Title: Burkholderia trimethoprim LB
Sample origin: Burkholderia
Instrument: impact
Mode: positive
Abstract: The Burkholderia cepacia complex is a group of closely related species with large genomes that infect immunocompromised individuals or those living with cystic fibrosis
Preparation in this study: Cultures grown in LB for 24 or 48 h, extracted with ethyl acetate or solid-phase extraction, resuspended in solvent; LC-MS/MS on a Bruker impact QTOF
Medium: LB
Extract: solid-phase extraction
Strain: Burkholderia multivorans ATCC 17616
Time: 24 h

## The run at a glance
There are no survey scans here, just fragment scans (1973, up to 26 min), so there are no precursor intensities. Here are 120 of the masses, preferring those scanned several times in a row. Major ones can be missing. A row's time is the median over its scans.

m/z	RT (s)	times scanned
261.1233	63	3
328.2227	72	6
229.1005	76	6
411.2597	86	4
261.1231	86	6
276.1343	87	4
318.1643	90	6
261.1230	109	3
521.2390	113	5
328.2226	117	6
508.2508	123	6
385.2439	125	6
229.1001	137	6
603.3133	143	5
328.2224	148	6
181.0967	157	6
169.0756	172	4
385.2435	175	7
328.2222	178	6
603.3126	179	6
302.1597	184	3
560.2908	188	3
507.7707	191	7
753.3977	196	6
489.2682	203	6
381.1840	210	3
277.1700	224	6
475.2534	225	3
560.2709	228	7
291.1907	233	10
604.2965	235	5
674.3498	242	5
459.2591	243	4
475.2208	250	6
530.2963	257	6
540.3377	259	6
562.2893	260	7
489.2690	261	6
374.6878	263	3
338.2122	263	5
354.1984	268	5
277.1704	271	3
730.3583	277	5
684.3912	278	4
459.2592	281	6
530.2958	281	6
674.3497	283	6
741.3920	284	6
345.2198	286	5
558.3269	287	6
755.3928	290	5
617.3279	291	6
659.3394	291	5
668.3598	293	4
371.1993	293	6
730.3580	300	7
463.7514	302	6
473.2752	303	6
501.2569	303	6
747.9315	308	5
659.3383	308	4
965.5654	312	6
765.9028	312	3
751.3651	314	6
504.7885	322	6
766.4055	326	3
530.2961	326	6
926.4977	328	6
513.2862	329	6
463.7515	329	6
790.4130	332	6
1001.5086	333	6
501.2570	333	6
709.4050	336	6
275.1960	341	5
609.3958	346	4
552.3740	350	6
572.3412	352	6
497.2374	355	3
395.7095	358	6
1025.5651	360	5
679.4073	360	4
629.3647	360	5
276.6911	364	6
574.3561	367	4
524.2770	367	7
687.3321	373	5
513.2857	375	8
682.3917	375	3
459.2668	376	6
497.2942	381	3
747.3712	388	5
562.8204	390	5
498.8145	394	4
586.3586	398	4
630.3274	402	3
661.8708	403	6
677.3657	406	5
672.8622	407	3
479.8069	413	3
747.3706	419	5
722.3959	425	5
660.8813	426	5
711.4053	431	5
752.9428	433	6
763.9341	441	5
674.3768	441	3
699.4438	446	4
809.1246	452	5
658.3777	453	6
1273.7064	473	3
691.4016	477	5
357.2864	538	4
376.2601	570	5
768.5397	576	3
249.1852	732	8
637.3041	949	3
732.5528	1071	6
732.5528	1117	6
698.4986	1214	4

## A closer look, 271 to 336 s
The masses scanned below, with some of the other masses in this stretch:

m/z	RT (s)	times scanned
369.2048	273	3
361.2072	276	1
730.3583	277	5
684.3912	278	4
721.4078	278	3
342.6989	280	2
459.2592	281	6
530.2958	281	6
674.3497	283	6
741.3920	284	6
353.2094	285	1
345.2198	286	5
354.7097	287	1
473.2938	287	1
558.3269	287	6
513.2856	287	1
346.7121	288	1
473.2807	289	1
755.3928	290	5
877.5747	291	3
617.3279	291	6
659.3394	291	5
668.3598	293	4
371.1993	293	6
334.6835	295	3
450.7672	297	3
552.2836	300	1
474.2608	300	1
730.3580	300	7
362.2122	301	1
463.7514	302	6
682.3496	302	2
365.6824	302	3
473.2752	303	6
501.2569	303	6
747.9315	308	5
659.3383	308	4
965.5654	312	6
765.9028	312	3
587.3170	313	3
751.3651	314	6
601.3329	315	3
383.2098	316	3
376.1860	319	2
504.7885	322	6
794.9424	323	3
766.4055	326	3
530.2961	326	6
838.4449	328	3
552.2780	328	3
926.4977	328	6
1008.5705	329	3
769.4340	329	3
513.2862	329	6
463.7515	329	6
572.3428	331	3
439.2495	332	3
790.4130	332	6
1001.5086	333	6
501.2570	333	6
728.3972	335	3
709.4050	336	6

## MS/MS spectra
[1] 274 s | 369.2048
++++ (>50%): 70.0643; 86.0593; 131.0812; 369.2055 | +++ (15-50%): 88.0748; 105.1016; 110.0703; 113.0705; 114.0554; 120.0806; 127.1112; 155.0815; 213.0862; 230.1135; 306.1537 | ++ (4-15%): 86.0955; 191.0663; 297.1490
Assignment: Fragments with one fitting formula: 131.0812 C5H11N2O2+, 114.0554 C5H8NO2+, 113.0705 C5H9N2O+, 105.1016 C4H13N2O+, 88.0748 C4H10NO+, 86.0955 C5H12N+, 86.0593 C4H8NO+, 70.0643 C4H8N+. Commonly read as 70.0643 (proline immonium), though other structures fit.

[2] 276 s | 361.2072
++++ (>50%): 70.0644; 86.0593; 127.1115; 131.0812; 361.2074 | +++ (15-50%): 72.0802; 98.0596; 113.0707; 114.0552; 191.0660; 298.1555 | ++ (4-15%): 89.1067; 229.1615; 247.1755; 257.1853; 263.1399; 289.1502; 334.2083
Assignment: Best ion formula, uncertain: C15H29N4O6+. The call may need more than this one scan. Estimated probability 0.66.
Structure candidates for C15H28N4O6 [M+H]+, most likely first:
  Lys-Val-Asp, CC(C)C(NC(=O)C(N)CCCCN)C(=O)NC(CC(=O)O)C(=O)O: 11%
  something else: 89%
Peak formulas, by exact mass:
  361.2074 precursor
  289.1502 C11H21N4O5+
  263.1399 C14H19N2O3+
  257.1853 C13H25N2O3+
  247.1755 C10H23N4O3+
  191.0660 C6H11N2O5+
  131.0812 C5H11N2O2+
  127.1115 C8H15O+
  114.0552 C5H8NO2+
  113.0707 C5H9N2O+
  98.0596 C5H8NO+
  89.1067 C4H13N2+
  86.0593 C4H8NO+
  72.0802 C4H10N+
  70.0644 C4H8N+

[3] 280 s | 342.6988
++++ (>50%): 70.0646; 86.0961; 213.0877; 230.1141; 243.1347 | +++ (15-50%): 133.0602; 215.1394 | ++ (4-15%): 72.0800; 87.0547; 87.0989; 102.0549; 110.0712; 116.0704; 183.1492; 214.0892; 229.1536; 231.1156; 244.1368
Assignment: Fragments with one fitting formula: 116.0704 C5H10NO2+, 102.0549 C4H8NO2+, 87.0547 C3H7N2O+, 86.0961 C5H12N+, 72.0800 C4H10N+, 70.0646 C4H8N+. Commonly read as 86.0961 (leucine or isoleucine immonium), 70.0646 (proline immonium), though other structures fit.

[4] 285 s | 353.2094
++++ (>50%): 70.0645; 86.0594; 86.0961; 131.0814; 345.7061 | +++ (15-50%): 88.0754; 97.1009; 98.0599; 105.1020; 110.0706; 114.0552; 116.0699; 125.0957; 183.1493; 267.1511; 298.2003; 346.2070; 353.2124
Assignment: Fragments with one fitting formula: 116.0699 C5H10NO2+, 114.0552 C5H8NO2+, 110.0706 C5H8N3+, 105.1020 C4H13N2O+, 97.1009 C7H13+, 88.0754 C4H10NO+, 86.0961 C5H12N+, 86.0594 C4H8NO+, 70.0645 C4H8N+. Commonly read as 110.0706 (histidine immonium), 86.0961 (leucine or isoleucine immonium), 70.0645 (proline immonium), though other structures fit.

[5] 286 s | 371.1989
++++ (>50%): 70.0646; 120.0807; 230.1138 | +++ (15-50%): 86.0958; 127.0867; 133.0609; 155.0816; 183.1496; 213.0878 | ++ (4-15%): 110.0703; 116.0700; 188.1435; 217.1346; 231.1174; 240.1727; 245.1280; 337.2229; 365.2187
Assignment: Fragments with one fitting formula: 116.0700 C5H10NO2+, 86.0958 C5H12N+, 70.0646 C4H8N+. Commonly read as 86.0958 (leucine or isoleucine immonium), 70.0646 (proline immonium), though other structures fit.

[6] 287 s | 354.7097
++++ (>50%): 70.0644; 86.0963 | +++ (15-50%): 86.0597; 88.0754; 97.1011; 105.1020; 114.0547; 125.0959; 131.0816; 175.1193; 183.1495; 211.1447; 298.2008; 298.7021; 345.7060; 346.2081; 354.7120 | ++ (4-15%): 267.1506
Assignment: Fragments with one fitting formula: 114.0547 C5H8NO2+, 105.1020 C4H13N2O+, 97.1011 C7H13+, 88.0754 C4H10NO+, 86.0963 C5H12N+, 86.0597 C4H8NO+, 70.0644 C4H8N+. Commonly read as 86.0963 (leucine or isoleucine immonium), 70.0644 (proline immonium), though other structures fit.

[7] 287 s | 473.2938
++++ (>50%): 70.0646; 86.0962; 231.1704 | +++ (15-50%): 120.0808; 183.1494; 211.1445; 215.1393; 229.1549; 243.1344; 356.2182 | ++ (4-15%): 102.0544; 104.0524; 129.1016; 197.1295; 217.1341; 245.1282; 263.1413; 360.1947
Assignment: C22H41N4O7+; most likely C22H40N4O7 as [M+H]+. No structure assigned. Estimated probability 0.71.
Peak formulas, by exact mass:
  356.2182 C17H30N3O5+
  245.1282 C14H17N2O2+
  243.1344 C11H19N2O4+
  231.1704 C11H23N2O3+
  229.1549 C11H21N2O3+
  217.1341 C13H17N2O+
  215.1393 C10H19N2O3+
  129.1016 C6H13N2O+
  102.0544 C4H8NO2+
  86.0962 C5H12N+
  70.0646 C4H8N+

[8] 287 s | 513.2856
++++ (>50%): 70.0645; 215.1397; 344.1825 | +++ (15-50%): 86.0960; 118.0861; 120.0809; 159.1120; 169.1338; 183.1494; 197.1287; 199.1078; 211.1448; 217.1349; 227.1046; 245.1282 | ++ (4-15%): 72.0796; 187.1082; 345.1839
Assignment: Fragments with one fitting formula: 169.1338 C9H17N2O+, 118.0861 C5H12NO2+, 86.0960 C5H12N+, 72.0796 C4H10N+, 70.0645 C4H8N+. Commonly read as 86.0960 (leucine or isoleucine immonium), 70.0645 (proline immonium), though other structures fit.

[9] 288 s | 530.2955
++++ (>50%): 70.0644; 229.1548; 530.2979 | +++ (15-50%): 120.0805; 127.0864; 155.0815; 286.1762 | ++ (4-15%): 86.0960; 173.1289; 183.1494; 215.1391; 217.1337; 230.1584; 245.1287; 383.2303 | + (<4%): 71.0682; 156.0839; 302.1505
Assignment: [M+H]+ of C27H39N5O6; a weak lead is CCC(C)C(NC(=O)C1CCCN1C(=O)CNC(=O)C1CCCN1C(=O)C(N)Cc1ccccc1)C(=O)O or something close to it. Estimated probability 0.53.
Structure candidates for C27H39N5O6 [M+H]+, most likely first:
  CCC(C)C(NC(=O)C1CCCN1C(=O)CNC(=O)C1CCCN1C(=O)C(N)Cc1ccccc1)C(=O)O: 40%
  CC(C)CC(NC(=O)C1CCCN1C(=O)CNC(=O)C1CCCN1C(=O)C(N)Cc1ccccc1)C(=O)O (in silico): 4%
  something else: 56%
Peak formulas, by exact mass:
  530.2979 precursor
  302.1505 C16H20N3O3+
  286.1762 C13H24N3O4+
  245.1287 C14H17N2O2+
  229.1548 C11H21N2O3+
  217.1337 C13H17N2O+
  215.1391 C10H19N2O3+
  173.1289 C8H17N2O2+
  155.0815 C7H11N2O2+
  127.0864 C6H11N2O+
  86.0960 C5H12N+
  70.0644 C4H8N+

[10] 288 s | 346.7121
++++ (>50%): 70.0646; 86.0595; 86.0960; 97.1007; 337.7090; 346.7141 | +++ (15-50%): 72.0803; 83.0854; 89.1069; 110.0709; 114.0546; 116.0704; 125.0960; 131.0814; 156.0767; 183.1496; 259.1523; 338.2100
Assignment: Fragments with one fitting formula: 116.0704 C5H10NO2+, 114.0546 C5H8NO2+, 97.1007 C7H13+, 89.1069 C4H13N2+, 86.0960 C5H12N+, 86.0595 C4H8NO+, 83.0854 C6H11+, 72.0803 C4H10N+, 70.0646 C4H8N+. Commonly read as 86.0960 (leucine or isoleucine immonium), 70.0646 (proline immonium), though other structures fit.

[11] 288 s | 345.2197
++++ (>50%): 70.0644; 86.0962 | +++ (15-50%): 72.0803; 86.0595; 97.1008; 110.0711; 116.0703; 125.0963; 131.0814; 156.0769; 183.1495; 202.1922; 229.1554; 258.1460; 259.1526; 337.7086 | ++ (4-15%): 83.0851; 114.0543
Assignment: Fragments with one fitting formula: 125.0963 C8H13O+, 116.0703 C5H10NO2+, 114.0543 C5H8NO2+, 97.1008 C7H13+, 86.0962 C5H12N+, 86.0595 C4H8NO+, 83.0851 C6H11+, 72.0803 C4H10N+, 70.0644 C4H8N+. Commonly read as 86.0962 (leucine or isoleucine immonium), 70.0644 (proline immonium), though other structures fit.

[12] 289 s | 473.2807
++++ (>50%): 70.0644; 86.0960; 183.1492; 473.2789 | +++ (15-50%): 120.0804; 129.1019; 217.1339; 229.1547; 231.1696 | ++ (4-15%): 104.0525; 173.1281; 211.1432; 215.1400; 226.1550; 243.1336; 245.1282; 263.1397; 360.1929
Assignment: Fragments with one fitting formula: 86.0960 C5H12N+, 70.0644 C4H8N+. Commonly read as 86.0960 (leucine or isoleucine immonium), 70.0644 (proline immonium), though other structures fit.

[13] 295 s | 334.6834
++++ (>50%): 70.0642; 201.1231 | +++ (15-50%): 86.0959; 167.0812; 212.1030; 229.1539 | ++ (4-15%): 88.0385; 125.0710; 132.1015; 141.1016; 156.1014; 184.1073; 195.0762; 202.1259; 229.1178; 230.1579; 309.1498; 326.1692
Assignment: Fragments with one fitting formula: 86.0959 C5H12N+, 70.0642 C4H8N+. Commonly read as 86.0959 (leucine or isoleucine immonium), 70.0642 (proline immonium), though other structures fit.

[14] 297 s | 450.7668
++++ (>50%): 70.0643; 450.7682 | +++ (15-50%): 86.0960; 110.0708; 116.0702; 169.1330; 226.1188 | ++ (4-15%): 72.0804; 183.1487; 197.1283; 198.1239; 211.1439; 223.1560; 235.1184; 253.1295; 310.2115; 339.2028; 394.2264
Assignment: Fragments with one fitting formula: 116.0702 C5H10NO2+, 86.0960 C5H12N+, 72.0804 C4H10N+, 70.0643 C4H8N+. Commonly read as 86.0960 (leucine or isoleucine immonium), 70.0643 (proline immonium), though other structures fit.

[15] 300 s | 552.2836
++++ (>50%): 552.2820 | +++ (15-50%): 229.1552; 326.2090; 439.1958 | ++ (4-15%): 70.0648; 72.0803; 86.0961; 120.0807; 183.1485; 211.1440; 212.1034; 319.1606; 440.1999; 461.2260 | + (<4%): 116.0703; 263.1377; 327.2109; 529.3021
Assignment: Fragments with one fitting formula: 116.0703 C5H10NO2+, 86.0961 C5H12N+, 72.0803 C4H10N+, 70.0648 C4H8N+. Commonly read as 86.0961 (leucine or isoleucine immonium), 70.0648 (proline immonium), though other structures fit.

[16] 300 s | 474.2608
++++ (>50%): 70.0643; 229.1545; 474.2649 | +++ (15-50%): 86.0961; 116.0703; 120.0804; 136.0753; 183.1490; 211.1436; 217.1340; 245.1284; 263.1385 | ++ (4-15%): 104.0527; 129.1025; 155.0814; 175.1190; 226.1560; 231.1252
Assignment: Fragments with one fitting formula: 129.1025 C6H13N2O+, 116.0703 C5H10NO2+, 86.0961 C5H12N+, 70.0643 C4H8N+. Commonly read as 86.0961 (leucine or isoleucine immonium), 70.0643 (proline immonium), though other structures fit.

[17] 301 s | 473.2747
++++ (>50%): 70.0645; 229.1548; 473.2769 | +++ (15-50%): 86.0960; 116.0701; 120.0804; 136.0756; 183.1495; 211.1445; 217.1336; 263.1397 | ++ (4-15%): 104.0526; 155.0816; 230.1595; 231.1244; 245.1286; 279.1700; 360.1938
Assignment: Fragments with one fitting formula: 116.0701 C5H10NO2+, 86.0960 C5H12N+, 70.0645 C4H8N+. Commonly read as 86.0960 (leucine or isoleucine immonium), 70.0645 (proline immonium), though other structures fit.

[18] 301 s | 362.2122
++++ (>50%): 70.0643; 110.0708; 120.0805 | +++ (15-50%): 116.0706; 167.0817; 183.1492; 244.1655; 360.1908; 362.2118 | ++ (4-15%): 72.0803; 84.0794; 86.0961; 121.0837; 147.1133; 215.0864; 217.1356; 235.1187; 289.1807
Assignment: Fragments with one fitting formula: 116.0706 C5H10NO2+, 86.0961 C5H12N+, 72.0803 C4H10N+, 70.0643 C4H8N+. Commonly read as 70.0643 (proline immonium), though other structures fit.

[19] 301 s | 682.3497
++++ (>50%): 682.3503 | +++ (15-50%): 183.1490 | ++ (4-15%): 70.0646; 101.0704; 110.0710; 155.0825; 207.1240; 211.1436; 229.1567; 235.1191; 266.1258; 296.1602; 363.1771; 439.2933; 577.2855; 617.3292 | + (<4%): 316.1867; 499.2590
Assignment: Fragments with one fitting formula: 101.0704 C4H9N2O+, 70.0646 C4H8N+. Commonly read as 70.0646 (proline immonium), though other structures fit.

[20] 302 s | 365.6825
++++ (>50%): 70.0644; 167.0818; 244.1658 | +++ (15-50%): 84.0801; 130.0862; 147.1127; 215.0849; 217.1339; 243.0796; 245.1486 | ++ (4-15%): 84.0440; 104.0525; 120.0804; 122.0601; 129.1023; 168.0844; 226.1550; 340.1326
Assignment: Fragments with one fitting formula: 84.0801 C5H10N+, 84.0440 C4H6NO+, 70.0644 C4H8N+. Commonly read as 84.0801 (lysine or pipecolate immonium), 70.0644 (proline immonium), though other structures fit.

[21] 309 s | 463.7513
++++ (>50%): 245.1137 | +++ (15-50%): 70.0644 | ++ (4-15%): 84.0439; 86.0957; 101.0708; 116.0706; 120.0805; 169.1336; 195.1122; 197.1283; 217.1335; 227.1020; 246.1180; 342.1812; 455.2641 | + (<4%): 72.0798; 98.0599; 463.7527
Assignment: Fragments with one fitting formula: 116.0706 C5H10NO2+, 86.0957 C5H12N+, 84.0439 C4H6NO+, 70.0644 C4H8N+. Commonly read as 70.0644 (proline immonium), though other structures fit.

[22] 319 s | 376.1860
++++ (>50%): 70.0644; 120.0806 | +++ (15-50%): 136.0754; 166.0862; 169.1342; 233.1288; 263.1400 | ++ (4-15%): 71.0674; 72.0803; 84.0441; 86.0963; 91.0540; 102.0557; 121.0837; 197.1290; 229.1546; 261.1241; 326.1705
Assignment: C19H26N3O5+; most likely C19H25N3O5 as [M+H]+. No structure assigned. Estimated probability 0.87.
Peak formulas, by exact mass:
  326.1705 C15H24N3O5+
  263.1400 C14H19N2O3+
  261.1241 C14H17N2O3+
  233.1288 C13H17N2O2+
  229.1546 C11H21N2O3+
  197.1290 C10H17N2O2+
  169.1342 C9H17N2O+
  166.0862 C9H12NO2+
  136.0754 C8H10NO+
  102.0557 C4H8NO2+
  91.0540 C7H7+
  86.0963 C5H12N+
  84.0441 C4H6NO+
  72.0803 C4H10N+
  70.0644 C4H8N+

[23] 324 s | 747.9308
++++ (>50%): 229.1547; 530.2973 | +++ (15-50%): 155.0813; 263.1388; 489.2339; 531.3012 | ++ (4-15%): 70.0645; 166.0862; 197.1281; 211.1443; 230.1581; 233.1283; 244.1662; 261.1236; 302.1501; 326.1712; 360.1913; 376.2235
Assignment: Fragments with one fitting formula: 70.0645 C4H8N+.

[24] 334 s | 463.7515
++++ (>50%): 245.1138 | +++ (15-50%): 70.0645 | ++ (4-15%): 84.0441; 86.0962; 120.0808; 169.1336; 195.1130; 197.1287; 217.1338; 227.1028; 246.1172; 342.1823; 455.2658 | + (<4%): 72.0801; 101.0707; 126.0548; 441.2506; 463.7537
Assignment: Fragments with one fitting formula: 84.0441 C4H6NO+, 70.0645 C4H8N+. Commonly read as 70.0645 (proline immonium), though other structures fit.

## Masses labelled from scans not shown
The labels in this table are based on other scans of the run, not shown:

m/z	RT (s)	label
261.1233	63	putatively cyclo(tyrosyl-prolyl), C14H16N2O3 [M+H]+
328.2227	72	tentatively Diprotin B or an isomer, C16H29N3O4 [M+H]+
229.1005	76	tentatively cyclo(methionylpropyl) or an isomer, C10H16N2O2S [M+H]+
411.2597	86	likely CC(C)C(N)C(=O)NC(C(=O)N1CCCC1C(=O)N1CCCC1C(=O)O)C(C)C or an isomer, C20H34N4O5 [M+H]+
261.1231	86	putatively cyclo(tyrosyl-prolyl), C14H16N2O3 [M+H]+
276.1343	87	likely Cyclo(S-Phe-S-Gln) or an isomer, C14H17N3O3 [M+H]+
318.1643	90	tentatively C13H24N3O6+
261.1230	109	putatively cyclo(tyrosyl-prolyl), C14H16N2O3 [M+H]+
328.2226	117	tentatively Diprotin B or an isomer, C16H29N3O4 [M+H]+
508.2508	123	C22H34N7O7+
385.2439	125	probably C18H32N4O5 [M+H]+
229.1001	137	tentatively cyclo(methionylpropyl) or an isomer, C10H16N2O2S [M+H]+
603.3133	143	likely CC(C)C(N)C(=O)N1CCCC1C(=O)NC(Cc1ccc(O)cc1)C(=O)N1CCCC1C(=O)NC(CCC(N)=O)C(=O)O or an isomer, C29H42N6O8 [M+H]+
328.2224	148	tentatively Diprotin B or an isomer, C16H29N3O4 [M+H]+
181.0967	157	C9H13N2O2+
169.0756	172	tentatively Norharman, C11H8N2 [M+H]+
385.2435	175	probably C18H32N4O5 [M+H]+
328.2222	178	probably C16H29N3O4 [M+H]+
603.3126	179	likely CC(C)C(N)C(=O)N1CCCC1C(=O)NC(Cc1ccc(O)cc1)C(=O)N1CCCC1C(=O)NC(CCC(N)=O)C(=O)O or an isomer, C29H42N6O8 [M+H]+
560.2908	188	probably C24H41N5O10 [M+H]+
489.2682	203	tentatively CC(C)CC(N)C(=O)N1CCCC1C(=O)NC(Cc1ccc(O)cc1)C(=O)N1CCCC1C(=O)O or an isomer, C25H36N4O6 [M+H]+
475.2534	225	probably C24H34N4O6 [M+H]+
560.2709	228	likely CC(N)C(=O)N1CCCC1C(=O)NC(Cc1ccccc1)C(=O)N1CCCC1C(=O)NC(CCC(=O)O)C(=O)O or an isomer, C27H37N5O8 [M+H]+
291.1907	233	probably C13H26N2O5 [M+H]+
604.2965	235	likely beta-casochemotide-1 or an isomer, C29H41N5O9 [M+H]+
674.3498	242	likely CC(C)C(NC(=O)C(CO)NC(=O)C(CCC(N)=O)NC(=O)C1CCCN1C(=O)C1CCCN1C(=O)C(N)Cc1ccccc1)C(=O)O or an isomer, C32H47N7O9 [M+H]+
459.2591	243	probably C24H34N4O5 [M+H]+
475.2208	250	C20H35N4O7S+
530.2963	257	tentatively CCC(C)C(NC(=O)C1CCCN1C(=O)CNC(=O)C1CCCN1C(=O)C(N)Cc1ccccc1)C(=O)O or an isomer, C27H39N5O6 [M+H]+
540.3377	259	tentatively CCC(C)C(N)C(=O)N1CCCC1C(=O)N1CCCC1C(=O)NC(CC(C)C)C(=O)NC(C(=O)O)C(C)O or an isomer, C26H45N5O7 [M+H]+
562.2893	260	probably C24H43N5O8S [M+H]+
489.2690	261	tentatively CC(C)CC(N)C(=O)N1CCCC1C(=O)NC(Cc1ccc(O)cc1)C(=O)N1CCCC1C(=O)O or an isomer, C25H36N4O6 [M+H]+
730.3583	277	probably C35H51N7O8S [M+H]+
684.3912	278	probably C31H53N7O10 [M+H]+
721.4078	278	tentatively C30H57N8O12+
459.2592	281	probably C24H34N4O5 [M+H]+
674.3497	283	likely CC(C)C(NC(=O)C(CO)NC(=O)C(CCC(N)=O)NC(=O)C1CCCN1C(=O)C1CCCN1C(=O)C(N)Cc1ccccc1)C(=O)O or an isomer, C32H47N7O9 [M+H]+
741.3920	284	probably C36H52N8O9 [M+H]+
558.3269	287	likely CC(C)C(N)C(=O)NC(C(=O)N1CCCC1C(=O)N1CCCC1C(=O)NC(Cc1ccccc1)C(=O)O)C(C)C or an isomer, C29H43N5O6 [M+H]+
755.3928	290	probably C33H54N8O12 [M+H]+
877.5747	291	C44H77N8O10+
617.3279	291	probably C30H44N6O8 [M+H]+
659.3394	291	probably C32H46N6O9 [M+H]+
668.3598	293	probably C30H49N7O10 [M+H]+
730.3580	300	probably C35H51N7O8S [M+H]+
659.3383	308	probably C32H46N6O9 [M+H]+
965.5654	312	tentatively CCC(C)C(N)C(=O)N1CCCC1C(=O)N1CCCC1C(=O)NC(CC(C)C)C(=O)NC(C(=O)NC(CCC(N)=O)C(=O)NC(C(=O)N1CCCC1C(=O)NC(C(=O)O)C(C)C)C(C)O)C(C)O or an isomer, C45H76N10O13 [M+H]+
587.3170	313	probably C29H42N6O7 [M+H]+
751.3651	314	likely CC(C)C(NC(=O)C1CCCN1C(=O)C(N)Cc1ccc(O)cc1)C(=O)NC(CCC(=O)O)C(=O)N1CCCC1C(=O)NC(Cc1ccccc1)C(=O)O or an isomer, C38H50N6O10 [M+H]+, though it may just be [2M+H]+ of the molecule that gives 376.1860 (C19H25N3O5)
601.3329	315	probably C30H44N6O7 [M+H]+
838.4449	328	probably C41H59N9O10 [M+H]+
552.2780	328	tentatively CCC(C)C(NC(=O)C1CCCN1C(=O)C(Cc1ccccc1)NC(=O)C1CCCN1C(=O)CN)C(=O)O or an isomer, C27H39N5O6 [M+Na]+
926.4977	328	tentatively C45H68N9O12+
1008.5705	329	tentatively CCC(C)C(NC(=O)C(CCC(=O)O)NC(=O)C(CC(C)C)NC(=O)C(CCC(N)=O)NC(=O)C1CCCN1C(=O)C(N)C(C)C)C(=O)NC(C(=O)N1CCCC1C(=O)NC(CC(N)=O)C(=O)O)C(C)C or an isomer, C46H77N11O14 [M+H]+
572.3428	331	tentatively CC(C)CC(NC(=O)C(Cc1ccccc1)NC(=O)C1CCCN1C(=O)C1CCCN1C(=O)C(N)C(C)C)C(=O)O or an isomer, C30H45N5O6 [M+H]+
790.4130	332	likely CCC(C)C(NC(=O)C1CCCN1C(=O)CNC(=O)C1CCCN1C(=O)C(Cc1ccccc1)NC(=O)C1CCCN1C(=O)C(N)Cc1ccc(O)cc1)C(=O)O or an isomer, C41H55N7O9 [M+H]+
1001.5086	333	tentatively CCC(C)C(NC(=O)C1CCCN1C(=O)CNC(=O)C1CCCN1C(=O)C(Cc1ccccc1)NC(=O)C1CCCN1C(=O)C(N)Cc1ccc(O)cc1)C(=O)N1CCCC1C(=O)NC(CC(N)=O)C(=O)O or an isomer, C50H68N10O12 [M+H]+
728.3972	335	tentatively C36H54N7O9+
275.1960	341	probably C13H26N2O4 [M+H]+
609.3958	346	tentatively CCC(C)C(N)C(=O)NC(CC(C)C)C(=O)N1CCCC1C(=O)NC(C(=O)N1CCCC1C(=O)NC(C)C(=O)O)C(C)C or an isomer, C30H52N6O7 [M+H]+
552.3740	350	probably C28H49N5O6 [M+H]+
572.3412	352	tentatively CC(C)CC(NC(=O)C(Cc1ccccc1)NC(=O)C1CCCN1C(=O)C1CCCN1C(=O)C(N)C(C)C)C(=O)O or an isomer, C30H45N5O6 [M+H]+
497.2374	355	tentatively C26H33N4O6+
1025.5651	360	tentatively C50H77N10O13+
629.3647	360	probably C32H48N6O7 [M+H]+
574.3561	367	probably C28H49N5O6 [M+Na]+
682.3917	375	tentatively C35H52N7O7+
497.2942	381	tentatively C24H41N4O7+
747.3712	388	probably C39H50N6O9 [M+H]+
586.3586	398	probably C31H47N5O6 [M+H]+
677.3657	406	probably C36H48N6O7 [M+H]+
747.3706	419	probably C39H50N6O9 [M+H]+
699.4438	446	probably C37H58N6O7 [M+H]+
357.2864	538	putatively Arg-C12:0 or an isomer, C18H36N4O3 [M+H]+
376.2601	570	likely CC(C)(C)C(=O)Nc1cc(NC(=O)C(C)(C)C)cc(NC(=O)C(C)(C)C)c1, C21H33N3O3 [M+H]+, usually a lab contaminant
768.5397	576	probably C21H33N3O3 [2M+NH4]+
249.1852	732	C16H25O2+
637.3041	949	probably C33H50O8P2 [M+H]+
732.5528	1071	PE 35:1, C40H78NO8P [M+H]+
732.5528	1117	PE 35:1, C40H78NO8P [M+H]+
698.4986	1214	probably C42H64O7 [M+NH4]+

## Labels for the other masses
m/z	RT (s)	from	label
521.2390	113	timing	probably [2M+H]+ of the molecule that gives 261.1230 (putatively cyclo(tyrosyl-prolyl))
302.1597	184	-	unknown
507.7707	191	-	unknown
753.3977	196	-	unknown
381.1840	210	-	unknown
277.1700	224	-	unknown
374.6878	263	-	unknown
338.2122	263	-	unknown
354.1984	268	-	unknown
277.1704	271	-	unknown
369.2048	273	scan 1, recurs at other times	unknown (perhaps background, or a peak's tail)
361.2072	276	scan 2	tentatively C15H29N4O6+
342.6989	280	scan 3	unknown
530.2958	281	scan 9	tentatively CCC(C)C(NC(=O)C1CCCN1C(=O)CNC(=O)C1CCCN1C(=O)C(N)Cc1ccccc1)C(=O)O or an isomer, C27H39N5O6 [M+H]+
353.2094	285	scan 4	unknown
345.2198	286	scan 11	unknown
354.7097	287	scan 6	unknown
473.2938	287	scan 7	probably C22H40N4O7 [M+H]+
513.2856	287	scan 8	unknown
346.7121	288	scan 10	unknown
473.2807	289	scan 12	unknown
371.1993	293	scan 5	unknown
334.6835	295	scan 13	unknown
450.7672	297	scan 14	unknown
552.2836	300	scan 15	unknown
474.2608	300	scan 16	unknown
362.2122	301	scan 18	unknown
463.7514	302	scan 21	unknown
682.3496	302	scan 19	unknown
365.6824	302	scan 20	unknown
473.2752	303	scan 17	unknown
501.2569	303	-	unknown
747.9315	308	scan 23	unknown
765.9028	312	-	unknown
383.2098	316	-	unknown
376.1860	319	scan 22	probably C19H25N3O5 [M+H]+
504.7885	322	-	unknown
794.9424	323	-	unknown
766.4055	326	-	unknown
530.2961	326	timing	probably [M+H]+ of the molecule that gives 552.2780 (C27H39N5O6)
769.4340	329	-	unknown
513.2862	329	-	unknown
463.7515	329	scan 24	unknown
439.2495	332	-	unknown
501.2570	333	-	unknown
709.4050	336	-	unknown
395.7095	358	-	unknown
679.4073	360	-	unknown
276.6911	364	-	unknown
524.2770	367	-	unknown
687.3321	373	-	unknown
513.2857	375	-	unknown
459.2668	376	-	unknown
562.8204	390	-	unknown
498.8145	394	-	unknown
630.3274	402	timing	probably [M+2Na-H]+ of the molecule that gives 586.3586 (C31H47N5O6)
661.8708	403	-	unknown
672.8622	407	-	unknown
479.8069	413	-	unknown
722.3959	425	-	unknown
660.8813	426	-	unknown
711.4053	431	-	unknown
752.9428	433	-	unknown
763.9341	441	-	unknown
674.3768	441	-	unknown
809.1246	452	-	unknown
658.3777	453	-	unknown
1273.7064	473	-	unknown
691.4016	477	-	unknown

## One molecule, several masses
- At 109 s, 2 masses probably come from one molecule, putatively cyclo(tyrosyl-prolyl) (C14H16N2O3): 261.1230 [M+H]+ and 521.2390 [2M+H]+.
- At 328 s, 2 masses probably come from one molecule, tentatively CCC(C)C(NC(=O)C1CCCN1C(=O)C(Cc1ccccc1)NC(=O)C1CCCN1C(=O)CN)C(=O)O or an isomer (C27H39N5O6): 552.2780 [M+Na]+ and 530.2961 [M+H]+.
- At 398 s, 2 masses probably come from one molecule, C31H47N5O6: 586.3586 [M+H]+ and 630.3274 [M+2Na-H]+.